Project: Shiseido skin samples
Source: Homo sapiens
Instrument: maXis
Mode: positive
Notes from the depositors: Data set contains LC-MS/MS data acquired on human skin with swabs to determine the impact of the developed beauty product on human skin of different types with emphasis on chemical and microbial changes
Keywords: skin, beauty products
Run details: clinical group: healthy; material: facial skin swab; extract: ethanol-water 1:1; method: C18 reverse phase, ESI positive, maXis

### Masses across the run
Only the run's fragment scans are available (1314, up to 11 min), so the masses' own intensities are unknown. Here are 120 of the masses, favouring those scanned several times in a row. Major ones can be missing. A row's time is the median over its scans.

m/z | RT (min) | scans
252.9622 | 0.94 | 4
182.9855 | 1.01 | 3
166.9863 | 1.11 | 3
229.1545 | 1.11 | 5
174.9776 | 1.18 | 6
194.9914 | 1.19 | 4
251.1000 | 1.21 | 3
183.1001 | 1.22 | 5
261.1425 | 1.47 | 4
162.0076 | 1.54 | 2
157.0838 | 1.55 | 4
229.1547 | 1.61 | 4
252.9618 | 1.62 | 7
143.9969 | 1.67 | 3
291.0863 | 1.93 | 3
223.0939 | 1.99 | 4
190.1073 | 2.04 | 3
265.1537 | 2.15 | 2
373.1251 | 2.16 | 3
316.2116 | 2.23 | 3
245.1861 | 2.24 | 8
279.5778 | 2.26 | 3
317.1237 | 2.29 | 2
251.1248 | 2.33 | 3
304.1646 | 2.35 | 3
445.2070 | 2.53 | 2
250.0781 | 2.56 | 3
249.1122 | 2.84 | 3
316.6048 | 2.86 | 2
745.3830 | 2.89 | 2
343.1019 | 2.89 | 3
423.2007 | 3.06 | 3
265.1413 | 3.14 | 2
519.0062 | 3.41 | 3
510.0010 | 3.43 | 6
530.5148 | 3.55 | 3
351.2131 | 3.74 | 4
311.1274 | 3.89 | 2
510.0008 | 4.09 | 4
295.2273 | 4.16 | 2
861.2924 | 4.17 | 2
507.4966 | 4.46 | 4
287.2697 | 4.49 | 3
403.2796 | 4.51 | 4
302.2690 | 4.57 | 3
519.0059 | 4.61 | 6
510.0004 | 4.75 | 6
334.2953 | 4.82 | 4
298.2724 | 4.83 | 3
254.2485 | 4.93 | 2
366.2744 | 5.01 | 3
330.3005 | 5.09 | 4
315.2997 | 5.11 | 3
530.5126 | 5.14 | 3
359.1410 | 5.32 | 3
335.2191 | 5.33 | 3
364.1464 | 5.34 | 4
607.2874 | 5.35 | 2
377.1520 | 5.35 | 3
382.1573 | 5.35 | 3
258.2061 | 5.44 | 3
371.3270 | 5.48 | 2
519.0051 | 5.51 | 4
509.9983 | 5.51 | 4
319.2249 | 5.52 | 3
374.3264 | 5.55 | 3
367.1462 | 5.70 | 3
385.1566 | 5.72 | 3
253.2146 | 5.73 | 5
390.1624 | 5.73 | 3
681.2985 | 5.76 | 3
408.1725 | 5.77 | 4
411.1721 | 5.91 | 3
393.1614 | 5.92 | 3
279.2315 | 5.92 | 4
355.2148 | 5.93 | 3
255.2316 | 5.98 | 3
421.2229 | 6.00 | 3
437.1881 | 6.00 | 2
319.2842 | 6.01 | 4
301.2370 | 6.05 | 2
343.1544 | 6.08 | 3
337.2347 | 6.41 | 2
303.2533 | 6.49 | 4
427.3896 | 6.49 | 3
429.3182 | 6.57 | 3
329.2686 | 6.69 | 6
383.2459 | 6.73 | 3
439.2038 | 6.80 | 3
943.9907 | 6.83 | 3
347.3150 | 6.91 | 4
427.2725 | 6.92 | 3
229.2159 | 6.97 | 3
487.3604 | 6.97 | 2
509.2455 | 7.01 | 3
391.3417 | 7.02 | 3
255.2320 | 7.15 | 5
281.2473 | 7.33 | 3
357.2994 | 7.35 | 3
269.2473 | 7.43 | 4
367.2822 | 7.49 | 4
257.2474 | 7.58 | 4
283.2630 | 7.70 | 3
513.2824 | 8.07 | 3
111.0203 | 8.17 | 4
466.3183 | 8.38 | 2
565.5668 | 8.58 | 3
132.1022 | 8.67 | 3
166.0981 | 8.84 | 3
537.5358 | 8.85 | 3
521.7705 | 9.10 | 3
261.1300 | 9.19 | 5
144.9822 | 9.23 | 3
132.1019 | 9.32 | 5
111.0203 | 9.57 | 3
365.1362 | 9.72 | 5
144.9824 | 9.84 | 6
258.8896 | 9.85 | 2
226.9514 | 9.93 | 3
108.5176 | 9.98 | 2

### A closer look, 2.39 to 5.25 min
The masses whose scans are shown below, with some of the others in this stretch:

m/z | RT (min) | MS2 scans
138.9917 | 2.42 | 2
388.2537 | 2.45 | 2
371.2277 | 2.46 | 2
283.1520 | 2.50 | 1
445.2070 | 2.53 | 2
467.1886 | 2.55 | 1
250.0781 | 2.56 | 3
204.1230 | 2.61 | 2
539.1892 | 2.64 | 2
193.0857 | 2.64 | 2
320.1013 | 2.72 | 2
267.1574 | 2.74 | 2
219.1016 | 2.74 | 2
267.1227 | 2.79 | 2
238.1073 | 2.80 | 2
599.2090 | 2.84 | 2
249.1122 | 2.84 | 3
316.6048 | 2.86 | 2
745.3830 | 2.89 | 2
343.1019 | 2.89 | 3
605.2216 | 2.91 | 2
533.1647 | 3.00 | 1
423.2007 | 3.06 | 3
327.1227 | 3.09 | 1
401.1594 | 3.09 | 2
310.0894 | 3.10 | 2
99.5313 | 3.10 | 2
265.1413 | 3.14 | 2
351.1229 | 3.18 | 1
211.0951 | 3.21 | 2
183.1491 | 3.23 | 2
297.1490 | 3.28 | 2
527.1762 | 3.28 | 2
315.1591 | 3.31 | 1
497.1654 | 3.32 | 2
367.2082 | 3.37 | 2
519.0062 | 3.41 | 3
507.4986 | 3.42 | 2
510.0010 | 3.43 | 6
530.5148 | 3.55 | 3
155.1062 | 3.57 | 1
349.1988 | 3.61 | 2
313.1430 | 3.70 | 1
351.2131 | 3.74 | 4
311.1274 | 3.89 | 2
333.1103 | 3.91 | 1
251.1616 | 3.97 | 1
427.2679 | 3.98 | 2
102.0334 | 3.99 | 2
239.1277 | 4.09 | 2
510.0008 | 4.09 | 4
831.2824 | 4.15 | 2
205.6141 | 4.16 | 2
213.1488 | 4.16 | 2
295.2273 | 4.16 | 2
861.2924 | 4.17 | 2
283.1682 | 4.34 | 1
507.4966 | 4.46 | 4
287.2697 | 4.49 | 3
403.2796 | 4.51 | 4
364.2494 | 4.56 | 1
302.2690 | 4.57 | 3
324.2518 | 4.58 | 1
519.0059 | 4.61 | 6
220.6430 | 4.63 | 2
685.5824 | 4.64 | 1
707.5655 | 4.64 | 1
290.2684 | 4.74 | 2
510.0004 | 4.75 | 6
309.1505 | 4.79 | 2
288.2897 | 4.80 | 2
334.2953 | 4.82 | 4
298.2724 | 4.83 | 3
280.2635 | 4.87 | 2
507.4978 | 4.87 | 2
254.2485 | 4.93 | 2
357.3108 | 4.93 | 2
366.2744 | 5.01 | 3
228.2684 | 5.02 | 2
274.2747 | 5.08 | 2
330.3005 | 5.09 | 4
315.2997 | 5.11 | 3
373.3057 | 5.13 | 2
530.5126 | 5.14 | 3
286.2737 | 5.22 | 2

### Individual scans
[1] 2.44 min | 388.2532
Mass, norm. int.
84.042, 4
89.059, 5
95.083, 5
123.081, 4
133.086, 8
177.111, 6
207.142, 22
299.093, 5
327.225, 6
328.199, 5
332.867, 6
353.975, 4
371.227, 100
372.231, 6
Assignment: Tentatively Octaethylene glycol, OCCOCCOCCOCCOCCOCCOCCOCCO or a related isomer (C16H34O9, [M+NH4]+). Another ion of the same compound would help confirm this. Confidence 0.52.
Peak assignments: 89.059 C4H9O2+ | 123.081 C8H11O+ | 133.086 C6H13O3+ | 177.111 C8H17O4+ | 328.199 C13H30NO8+ (loss of C3H8O) | 371.227 C16H35O9+ (loss of NH3)

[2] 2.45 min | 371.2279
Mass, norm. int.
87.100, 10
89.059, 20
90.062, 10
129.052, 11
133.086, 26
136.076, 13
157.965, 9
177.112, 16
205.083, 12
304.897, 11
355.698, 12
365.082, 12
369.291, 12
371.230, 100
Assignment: Appears at about the same time as scan 1, and together they fit one molecule, C16H34O9, as [M+NH4]+ there and [M+H]+ here. That would make the ion C16H35O9+.

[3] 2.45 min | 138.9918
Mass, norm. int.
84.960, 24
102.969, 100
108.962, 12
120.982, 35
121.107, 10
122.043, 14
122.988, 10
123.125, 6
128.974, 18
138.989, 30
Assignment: Likely calcium adduct ion: CaCH7O5+. Confidence 0.79.

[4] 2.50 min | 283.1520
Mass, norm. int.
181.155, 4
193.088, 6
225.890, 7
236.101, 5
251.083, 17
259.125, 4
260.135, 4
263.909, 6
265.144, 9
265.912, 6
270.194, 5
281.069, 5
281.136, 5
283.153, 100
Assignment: Best ion formula, uncertain: C15H23O5+. May be an in-source fragment.

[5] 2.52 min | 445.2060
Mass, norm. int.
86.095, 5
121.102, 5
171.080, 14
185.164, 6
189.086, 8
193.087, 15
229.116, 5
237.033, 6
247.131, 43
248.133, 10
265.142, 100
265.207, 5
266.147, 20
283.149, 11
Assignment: C21H33O10+; most likely C21H32O10 as [M+H]+. No structure assigned. Confidence 0.79.
Peak assignments: 121.102 C9H13+ | 171.080 C12H11O+ | 193.087 C11H13O3+ | 247.131 C15H19O3+ | 265.142 C15H21O4+
Candidates for C21H32O10 [M+H]+, with the chance of each: dihydrophaseic acid 4-O-glucoside, CC(C=CC1(O)C2(C)COC1(C)CC(OC1OC(CO)C(O)C(O)C1O)C2)=CC(=O)O, p=0.14 | CC1C(=O)CC23CC(=O)OC2(CC(O)C3C)C1(C)COC1OC(CO)C(O)C(O)C1O, p=0.05 | not listed, p=0.81

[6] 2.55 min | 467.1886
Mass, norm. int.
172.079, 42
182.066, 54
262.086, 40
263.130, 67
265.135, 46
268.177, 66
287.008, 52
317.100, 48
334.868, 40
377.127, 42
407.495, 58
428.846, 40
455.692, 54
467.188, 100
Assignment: Comes out with scan 5, and the two masses fit one molecule, C21H32O10, as [M+H]+ there and [M+Na]+ here. The ion is then C21H32NaO10+.

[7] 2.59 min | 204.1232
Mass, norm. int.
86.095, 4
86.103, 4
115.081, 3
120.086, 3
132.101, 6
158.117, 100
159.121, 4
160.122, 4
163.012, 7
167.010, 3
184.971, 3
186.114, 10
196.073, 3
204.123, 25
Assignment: Ion formula C9H18NO4+; adduct and structure open. Confidence 1.00. Class: Carboxylic acids and derivatives.
Peak assignments: 86.095 C5H12N+ | 132.101 C6H14NO2+ (loss of C3H4O2) | 158.117 C8H16NO2+ (loss of CH2O2) | 186.114 C9H16NO3+ (loss of H2O) | 204.123 C9H18NO4+ precursor

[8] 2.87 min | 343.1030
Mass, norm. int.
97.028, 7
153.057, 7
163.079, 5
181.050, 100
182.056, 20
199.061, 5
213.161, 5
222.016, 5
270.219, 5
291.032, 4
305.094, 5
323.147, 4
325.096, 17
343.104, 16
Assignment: Ion formula C15H19O9+; adduct and structure open. Confidence 1.00.
Peak assignments: 97.028 C5H5O2+ | 153.057 C8H9O3+ | 181.050 C9H9O4+ | 199.061 C9H11O5+ | 325.096 C15H17O8+ (loss of H2O) | 343.104 C15H19O9+ precursor

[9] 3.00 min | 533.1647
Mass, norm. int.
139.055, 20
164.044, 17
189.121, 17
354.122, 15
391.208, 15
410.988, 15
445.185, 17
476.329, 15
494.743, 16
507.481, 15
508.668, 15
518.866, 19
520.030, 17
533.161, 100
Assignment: Best ion formula, uncertain: C24H30NaO12+. Another ion of the same compound would help confirm this.

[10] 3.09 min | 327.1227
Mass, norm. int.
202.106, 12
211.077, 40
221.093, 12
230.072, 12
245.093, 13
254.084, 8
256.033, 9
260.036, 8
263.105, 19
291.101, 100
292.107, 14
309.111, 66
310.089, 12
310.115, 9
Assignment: C19H19O5+; most likely C19H18O5 as [M+H]+. No structure assigned. Confidence 0.80.
Peak assignments: 211.077 C14H11O2+ | 263.105 C18H15O2+ (loss of CH2O2 + H2O) | 291.101 C19H15O3+ (loss of 2 H2O) | 309.111 C19H17O4+ (loss of H2O)

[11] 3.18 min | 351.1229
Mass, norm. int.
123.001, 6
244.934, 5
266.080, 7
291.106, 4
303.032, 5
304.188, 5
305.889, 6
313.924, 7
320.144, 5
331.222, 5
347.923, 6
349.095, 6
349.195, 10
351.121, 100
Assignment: Best ion formula, uncertain: C19H20NaO5+. Another ion of the same compound would help confirm this.

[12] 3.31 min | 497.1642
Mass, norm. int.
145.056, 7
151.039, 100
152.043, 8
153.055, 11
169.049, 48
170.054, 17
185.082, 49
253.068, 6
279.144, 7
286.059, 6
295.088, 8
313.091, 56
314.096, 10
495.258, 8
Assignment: C23H29O12+; most likely C23H28O12 as [M+H]+. No structure assigned. Confidence 0.95. Class: Tannins.
Peak assignments: 151.039 C8H7O3+ | 153.055 C8H9O3+ | 169.049 C8H9O4+ | 185.082 C9H13O4+ | 253.068 C12H13O6+ | 279.144 C12H23O7+ | 313.091 C14H17O8+
Candidates for C23H28O12 [M+H]+, with the chance of each: COc1cc(C(=O)OCC2OC(Oc3cc(OC)c(OC)c(OC)c3)C(O)C(O)C2O)ccc1O, p=0.44 | not listed, p=0.56

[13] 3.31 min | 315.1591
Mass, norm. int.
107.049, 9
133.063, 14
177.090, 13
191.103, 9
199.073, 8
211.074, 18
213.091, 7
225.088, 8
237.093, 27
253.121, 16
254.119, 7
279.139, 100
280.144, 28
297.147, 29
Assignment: C19H23O4+; most likely C19H22O4 as [M+H]+. No structure assigned. Confidence 0.90.
Peak assignments: 107.049 C7H7O+ | 133.063 C9H9O+ | 177.090 C11H13O2+ | 199.073 C13H11O2+ | 211.074 C14H11O2+ | 213.091 C14H13O2+ | 237.093 C16H13O2+ | 253.121 C17H17O2+ (loss of C2H6O2) | 279.139 C19H19O2+ (loss of 2 H2O) | 297.147 C19H21O3+ (loss of H2O)
Candidates for C19H22O4 [M+H]+, with the chance of each: Oc1ccc2cc1Oc1ccc(cc1)CCC(O)CC(O)CC2, p=0.21 | Oc1ccc2cc1Oc1ccc(cc1)CCCCC(O)C(O)C2 (in silico), p=0.04 | Oc1ccc2cc1Oc1ccc(cc1)C(O)CCCC(O)CC2, p=0.04 | Oc1ccc2cc1Oc1ccc(cc1)C(O)CC(O)CCCC2, p=0.03 | not listed, p=0.68

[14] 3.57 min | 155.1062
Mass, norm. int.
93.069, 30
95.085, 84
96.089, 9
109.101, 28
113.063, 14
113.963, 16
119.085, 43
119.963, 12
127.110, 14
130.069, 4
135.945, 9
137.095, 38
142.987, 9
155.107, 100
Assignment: C9H15O2+; most likely C9H14O2 as [M+H]+. No structure assigned. Confidence 0.97.
Peak assignments: 93.069 C7H9+ (loss of C2H6O2) | 95.085 C7H11+ (loss of C2H4O2) | 109.101 C8H13+ (loss of CH2O2) | 119.085 C9H11+ (loss of 2 H2O) | 137.095 C9H13O+ (loss of H2O) | 155.107 C9H15O2+ precursor
Candidates for C9H14O2 [M+H]+, with the chance of each: Octahydrocoumarin, trans-(-)-, O=C1CCC2CCCCC2O1, p=0.33 | 5-pent-1-enyloxolan-2-one, CCCC=CC1CCC(=O)O1, p=0.18 | 5-(3-methylbut-1-enyl)oxolan-2-one, CC(C)C=CC1CCC(=O)O1, p=0.05 | 5-(2,2-dimethylcyclopropyl)oxolan-2-one, CC1(C)CC1C1CCC(=O)O1, p=0.03 | not listed, p=0.41

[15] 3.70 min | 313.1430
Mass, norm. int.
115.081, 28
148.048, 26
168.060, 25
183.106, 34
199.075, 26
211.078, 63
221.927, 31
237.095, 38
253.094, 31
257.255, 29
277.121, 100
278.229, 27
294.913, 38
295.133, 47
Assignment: Best ion formula, uncertain: C19H21O4+. Much of the strong signal is not assigned to this ion.

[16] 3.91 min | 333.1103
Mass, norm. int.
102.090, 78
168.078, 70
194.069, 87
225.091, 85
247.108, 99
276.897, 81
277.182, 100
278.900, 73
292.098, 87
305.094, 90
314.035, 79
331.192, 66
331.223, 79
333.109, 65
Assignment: Ion formula C19H18NaO4+; adduct and structure open. Another ion of the same compound would help confirm this. Much of the strong signal is not assigned to this ion.

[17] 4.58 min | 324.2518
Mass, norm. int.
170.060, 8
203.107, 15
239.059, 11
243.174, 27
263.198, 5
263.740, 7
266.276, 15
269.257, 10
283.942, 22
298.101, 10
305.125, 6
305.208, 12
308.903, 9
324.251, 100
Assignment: Best ion formula, uncertain: C17H35NNaO3+. Another ion of the same compound would help confirm this.

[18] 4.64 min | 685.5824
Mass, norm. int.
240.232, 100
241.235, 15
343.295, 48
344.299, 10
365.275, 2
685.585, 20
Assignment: Ion formula C38H77N4O6+; adduct and structure open. Confidence 0.97.
Peak assignments: 240.232 C15H30NO+ | 343.295 C19H39N2O3+ | 685.585 C38H77N4O6+ precursor

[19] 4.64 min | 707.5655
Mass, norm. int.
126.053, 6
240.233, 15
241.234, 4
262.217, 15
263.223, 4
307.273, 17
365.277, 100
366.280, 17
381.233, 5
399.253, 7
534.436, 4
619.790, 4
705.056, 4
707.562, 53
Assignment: Ion formula C38H76N4NaO6+; adduct and structure open. Confidence 0.98. Class: Carboxylic acids and derivatives.
Peak assignments: 126.053 C4H9NNaO2+ | 240.233 C15H30NO+ | 399.253 C20H35N2O6+ | 707.562 C38H76N4NaO6+ precursor

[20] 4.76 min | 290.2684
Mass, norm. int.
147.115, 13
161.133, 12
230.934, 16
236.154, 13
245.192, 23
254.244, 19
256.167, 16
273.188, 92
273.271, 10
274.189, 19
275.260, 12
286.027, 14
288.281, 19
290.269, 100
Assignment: Best ion formula, uncertain: C16H36NO3+. This scan alone may not settle the call. Much of the strong signal is not assigned to this ion.

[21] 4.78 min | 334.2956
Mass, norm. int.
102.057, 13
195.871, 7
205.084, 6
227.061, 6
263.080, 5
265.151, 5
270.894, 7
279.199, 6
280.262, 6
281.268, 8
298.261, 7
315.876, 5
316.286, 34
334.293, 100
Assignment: Best ion formula, uncertain: C18H40NO4+. This scan alone may not settle the call.

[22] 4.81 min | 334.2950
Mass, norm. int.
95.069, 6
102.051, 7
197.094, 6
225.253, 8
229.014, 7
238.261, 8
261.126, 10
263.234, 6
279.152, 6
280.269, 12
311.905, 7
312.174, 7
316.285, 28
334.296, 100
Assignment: Best ion formula, uncertain: C18H40NO4+. This scan alone may not settle the call.

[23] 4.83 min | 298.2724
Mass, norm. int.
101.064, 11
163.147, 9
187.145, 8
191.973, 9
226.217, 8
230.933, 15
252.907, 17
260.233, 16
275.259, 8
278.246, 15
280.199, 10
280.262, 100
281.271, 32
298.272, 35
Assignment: C18H36NO2+; most likely C18H35NO2 as [M+H]+. No structure assigned. Confidence 0.76.
Peak assignments: 163.147 C12H19+ | 226.217 C14H28NO+ (loss of C4H8O) | 280.262 C18H34NO+ (loss of H2O) | 298.272 C18H36NO2+ precursor

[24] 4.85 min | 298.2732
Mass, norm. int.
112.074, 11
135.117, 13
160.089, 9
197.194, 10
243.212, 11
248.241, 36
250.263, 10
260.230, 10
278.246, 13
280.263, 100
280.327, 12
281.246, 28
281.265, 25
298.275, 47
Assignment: C18H36NO2+; most likely C18H35NO2 as [M+H]+. No structure assigned. Confidence 0.84.
Peak assignments: 112.074 C6H10NO+ | 135.117 C10H15+ | 280.263 C18H34NO+ (loss of H2O) | 281.246 C18H33O2+ (loss of NH3) | 298.275 C18H36NO2+ precursor

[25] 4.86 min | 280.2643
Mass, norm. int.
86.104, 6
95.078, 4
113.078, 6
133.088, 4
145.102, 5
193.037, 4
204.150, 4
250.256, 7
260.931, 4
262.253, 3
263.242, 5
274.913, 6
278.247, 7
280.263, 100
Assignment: Best ion formula, uncertain: C18H34NO+.

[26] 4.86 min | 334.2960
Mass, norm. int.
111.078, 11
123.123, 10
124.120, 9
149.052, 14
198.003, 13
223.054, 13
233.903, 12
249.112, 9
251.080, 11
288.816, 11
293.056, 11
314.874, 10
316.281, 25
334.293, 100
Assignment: Best ion formula, uncertain: C18H40NO4+. This scan alone may not settle the call.

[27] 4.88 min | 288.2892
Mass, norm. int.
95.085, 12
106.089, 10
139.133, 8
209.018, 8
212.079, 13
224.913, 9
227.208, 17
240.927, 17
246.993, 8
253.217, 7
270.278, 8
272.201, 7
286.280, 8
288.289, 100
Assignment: Best ion formula, uncertain: C17H38NO2+. This scan alone may not settle the call.

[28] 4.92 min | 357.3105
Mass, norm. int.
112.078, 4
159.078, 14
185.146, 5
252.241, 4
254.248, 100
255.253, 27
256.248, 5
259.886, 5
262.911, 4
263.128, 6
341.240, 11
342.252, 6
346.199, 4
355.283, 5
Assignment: Best ion formula, uncertain: C20H41N2O3+. This scan alone may not settle the call. Confidence 0.79.
Peak assignments: 159.078 C6H11N2O3+ | 254.248 C16H32NO+
Candidates for C20H40N2O3 [M+H]+, with the chance of each: carboxymethyl-dimethyl-[3-(tridecanoylamino)propyl]azanium, CCCCCCCCCCCCC(=O)NCCC[N+](C)(C)CC(=O)[O-], p=0.36 | not listed, p=0.64

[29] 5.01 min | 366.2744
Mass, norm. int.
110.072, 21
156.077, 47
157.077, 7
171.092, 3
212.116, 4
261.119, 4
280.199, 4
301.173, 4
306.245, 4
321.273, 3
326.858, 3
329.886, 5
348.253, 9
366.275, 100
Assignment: C20H36N3O3+; most likely C20H35N3O3 as [M+H]+. No structure assigned. Confidence 0.82. Class: Carboxylic acids and derivatives.
Peak assignments: 110.072 C5H8N3+ | 156.077 C6H10N3O2+ | 171.092 C11H11N2+ | 280.199 C15H26N3O2+ (loss of C5H10O) | 306.245 C19H32NO2+ (loss of CH4N2O) | 366.275 C20H36N3O3+ precursor
Candidates for C20H35N3O3 [M+H]+, with the chance of each: C14:0 N-Acyl Histidine, CCCCCCCCCCCCCC(=O)NC(Cc1cnc[nH]1)C(=O)O, p=0.09 | His-C14:0, CCCCCCCCCCCCCC(=O)NC(Cc1ncc[nH]1)C(=O)O, p=0.07 | not listed, p=0.84

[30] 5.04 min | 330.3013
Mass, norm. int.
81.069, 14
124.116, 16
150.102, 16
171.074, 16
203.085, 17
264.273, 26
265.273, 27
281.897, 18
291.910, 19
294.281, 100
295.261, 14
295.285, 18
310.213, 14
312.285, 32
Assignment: Best ion formula, uncertain: C19H40NO3+.

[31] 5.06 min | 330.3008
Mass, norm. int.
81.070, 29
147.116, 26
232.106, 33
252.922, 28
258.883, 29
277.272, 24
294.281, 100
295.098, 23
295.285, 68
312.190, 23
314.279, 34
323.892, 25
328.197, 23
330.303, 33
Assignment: Best ion formula, uncertain: C19H40NO3+.

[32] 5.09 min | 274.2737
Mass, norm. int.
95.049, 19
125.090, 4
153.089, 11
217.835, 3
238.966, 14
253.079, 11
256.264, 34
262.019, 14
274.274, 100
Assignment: Best ion formula, uncertain: C16H36NO2+.

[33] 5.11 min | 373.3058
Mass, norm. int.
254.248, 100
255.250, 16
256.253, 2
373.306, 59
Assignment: [M+H]+ of C20H40N2O4; probably CCCCCCCCCCCCCC(=O)NCCN(CCO)CC(=O)O or a near isomer. Confidence 0.81. Class: Carboxylic acids and derivatives.
Peak assignments: 254.248 C16H32NO+ | 373.306 C20H41N2O4+ precursor

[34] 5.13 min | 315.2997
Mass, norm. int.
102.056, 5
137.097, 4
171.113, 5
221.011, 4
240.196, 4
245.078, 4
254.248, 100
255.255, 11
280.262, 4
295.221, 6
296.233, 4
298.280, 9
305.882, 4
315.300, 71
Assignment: Best ion formula, uncertain: C18H39N2O2+. This scan alone may not settle the call. Confidence 0.76.
Peak assignments: 102.056 C4H8NO2+ | 137.097 C9H13O+ | 254.248 C16H32NO+ (loss of C2H7NO) | 315.300 C18H39N2O2+ precursor

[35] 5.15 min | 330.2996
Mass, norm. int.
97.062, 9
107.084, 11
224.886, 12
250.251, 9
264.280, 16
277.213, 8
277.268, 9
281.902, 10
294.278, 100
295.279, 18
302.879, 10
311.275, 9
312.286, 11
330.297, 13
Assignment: Best ion formula, uncertain: C19H40NO3+. Confidence 0.81.
Peak assignments: 107.084 C8H11+ | 250.251 C17H32N+ | 294.278 C19H36NO+ (loss of 2 H2O) | 312.286 C19H38NO2+ (loss of H2O) | 330.297 C19H40NO3+ precursor
Candidates for C19H39NO3 [M+H]+, with the chance of each: Penaresidin A, CCC(C)C(O)CCCCCCCCCCC1NC(CO)C1O, p=0.08 | Penaresidin B, CC(C)CC(O)CCCCCCCCCCC1NC(CO)C1O, p=0.04 | not listed, p=0.88

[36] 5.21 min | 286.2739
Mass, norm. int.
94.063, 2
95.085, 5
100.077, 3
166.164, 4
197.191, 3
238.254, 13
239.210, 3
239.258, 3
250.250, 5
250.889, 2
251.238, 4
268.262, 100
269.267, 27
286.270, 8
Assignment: Tentatively 1-aminoheptadec-3-ene-1,2-diol, CCCCCCCCCCCCCC=CC(O)C(N)O or a related isomer (C17H35NO2, [M+H]+). Confidence 0.51.
Peak assignments: 95.085 C7H11+ | 238.254 C16H32N+ (loss of CH4O2) | 250.250 C17H32N+ (loss of 2 H2O) | 268.262 C17H34NO+ (loss of H2O)

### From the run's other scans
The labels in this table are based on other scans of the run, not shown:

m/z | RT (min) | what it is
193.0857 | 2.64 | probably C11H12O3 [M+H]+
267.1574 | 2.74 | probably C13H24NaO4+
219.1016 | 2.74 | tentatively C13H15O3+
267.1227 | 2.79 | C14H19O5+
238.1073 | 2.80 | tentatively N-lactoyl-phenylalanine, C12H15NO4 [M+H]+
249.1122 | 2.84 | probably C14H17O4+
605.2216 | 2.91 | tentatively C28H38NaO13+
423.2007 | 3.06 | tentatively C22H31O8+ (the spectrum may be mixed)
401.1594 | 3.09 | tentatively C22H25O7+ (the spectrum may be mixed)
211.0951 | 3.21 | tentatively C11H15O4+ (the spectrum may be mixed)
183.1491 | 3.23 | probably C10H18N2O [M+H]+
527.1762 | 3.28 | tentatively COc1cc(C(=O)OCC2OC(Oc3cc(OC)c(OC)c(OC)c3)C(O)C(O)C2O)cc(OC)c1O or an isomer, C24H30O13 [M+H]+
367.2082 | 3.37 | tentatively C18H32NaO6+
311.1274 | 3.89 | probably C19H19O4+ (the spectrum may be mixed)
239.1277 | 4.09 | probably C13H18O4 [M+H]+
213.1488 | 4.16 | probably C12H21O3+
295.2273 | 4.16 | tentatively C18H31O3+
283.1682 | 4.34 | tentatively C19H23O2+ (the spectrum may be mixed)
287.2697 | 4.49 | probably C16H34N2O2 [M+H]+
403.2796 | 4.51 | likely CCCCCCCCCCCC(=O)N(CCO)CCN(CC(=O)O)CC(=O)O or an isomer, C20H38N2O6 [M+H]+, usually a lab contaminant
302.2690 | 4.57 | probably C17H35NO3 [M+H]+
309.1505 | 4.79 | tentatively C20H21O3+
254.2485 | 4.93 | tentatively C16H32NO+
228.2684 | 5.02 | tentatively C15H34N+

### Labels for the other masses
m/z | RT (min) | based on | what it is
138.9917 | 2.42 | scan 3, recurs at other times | probably a calcium adduct ion (perhaps background, or a peak's tail)
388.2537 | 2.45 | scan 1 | tentatively Octaethylene glycol or an isomer, C16H34O9 [M+NH4]+, usually a lab contaminant
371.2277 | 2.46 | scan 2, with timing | probably [M+H]+ of the molecule that gives 388.2537 (tentatively Octaethylene glycol or an isomer), usually a lab contaminant
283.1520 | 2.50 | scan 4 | tentatively C15H23O5+
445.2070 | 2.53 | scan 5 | probably C21H32O10 [M+H]+
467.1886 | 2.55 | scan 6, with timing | probably [M+Na]+ of the molecule that gives 445.2070 (C21H32O10)
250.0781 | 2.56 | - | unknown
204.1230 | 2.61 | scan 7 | C9H18NO4+
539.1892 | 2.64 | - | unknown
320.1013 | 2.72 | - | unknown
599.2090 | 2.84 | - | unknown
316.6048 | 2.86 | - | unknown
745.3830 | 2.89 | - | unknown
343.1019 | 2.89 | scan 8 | C15H19O9+
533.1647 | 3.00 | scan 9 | tentatively C24H30NaO12+
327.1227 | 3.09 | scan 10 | probably C19H18O5 [M+H]+
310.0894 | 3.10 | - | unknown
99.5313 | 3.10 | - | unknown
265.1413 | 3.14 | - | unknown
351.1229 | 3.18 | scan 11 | tentatively C19H20NaO5+
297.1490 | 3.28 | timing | probably [M+H-H2O]+ of the molecule that gives 315.1591 (C19H22O4)
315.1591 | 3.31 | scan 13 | probably C19H22O4 [M+H]+
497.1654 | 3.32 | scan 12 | probably C23H28O12 [M+H]+
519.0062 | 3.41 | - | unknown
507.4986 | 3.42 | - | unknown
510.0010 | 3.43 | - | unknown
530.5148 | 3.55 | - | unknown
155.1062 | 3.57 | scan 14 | probably C9H14O2 [M+H]+
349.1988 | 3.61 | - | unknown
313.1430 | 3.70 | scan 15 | tentatively C19H21O4+ (the spectrum may be mixed)
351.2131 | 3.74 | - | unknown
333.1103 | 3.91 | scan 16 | probably C19H18NaO4+ (the spectrum may be mixed)
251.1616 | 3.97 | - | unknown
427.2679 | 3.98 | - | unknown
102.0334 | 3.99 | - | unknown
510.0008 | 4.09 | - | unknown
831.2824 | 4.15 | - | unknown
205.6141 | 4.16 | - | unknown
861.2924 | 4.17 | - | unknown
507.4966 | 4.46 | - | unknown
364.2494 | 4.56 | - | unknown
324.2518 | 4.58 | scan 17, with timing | probably [M+Na]+ of the molecule that gives 302.2690 (C17H35NO3)
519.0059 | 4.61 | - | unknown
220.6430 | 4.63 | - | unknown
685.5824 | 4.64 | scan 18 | C38H77N4O6+
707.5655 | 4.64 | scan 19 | C38H76N4NaO6+
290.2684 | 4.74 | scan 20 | tentatively C16H36NO3+ (the spectrum may be mixed)
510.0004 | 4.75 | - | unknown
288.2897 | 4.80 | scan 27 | tentatively C17H38NO2+
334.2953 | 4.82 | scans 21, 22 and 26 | tentatively C18H40NO4+
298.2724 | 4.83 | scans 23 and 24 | probably C18H35NO2 [M+H]+
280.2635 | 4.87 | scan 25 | tentatively C18H34NO+
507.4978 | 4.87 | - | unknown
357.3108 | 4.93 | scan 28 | tentatively C20H41N2O3+
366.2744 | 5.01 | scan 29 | probably C20H35N3O3 [M+H]+
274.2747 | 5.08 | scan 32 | tentatively C16H36NO2+
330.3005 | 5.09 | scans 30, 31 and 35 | tentatively C19H40NO3+
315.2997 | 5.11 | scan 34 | tentatively C18H39N2O2+
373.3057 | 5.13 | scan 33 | likely CCCCCCCCCCCCCC(=O)NCCN(CCO)CC(=O)O or an isomer, C20H40N2O4 [M+H]+, usually a lab contaminant
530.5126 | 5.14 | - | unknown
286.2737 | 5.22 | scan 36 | tentatively 1-aminoheptadec-3-ene-1,2-diol or an isomer, C17H35NO2 [M+H]+

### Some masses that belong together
- At 2.45 min, 2 masses probably come from one molecule, tentatively Octaethylene glycol or an isomer (C16H34O9), usually a lab contaminant: 388.2537 [M+NH4]+ and 371.2277 [M+H]+.
- At 2.53 min, 2 masses probably come from one molecule, C21H32O10: 445.2070 [M+H]+ and 467.1886 [M+Na]+.
- At 3.31 min, 2 masses probably come from one molecule, C19H22O4: 315.1591 [M+H]+ and 297.1490 [M+H-H2O]+.
- At 4.57 min, 2 masses probably come from one molecule, C17H35NO3: 302.2690 [M+H]+ and 324.2518 [M+Na]+.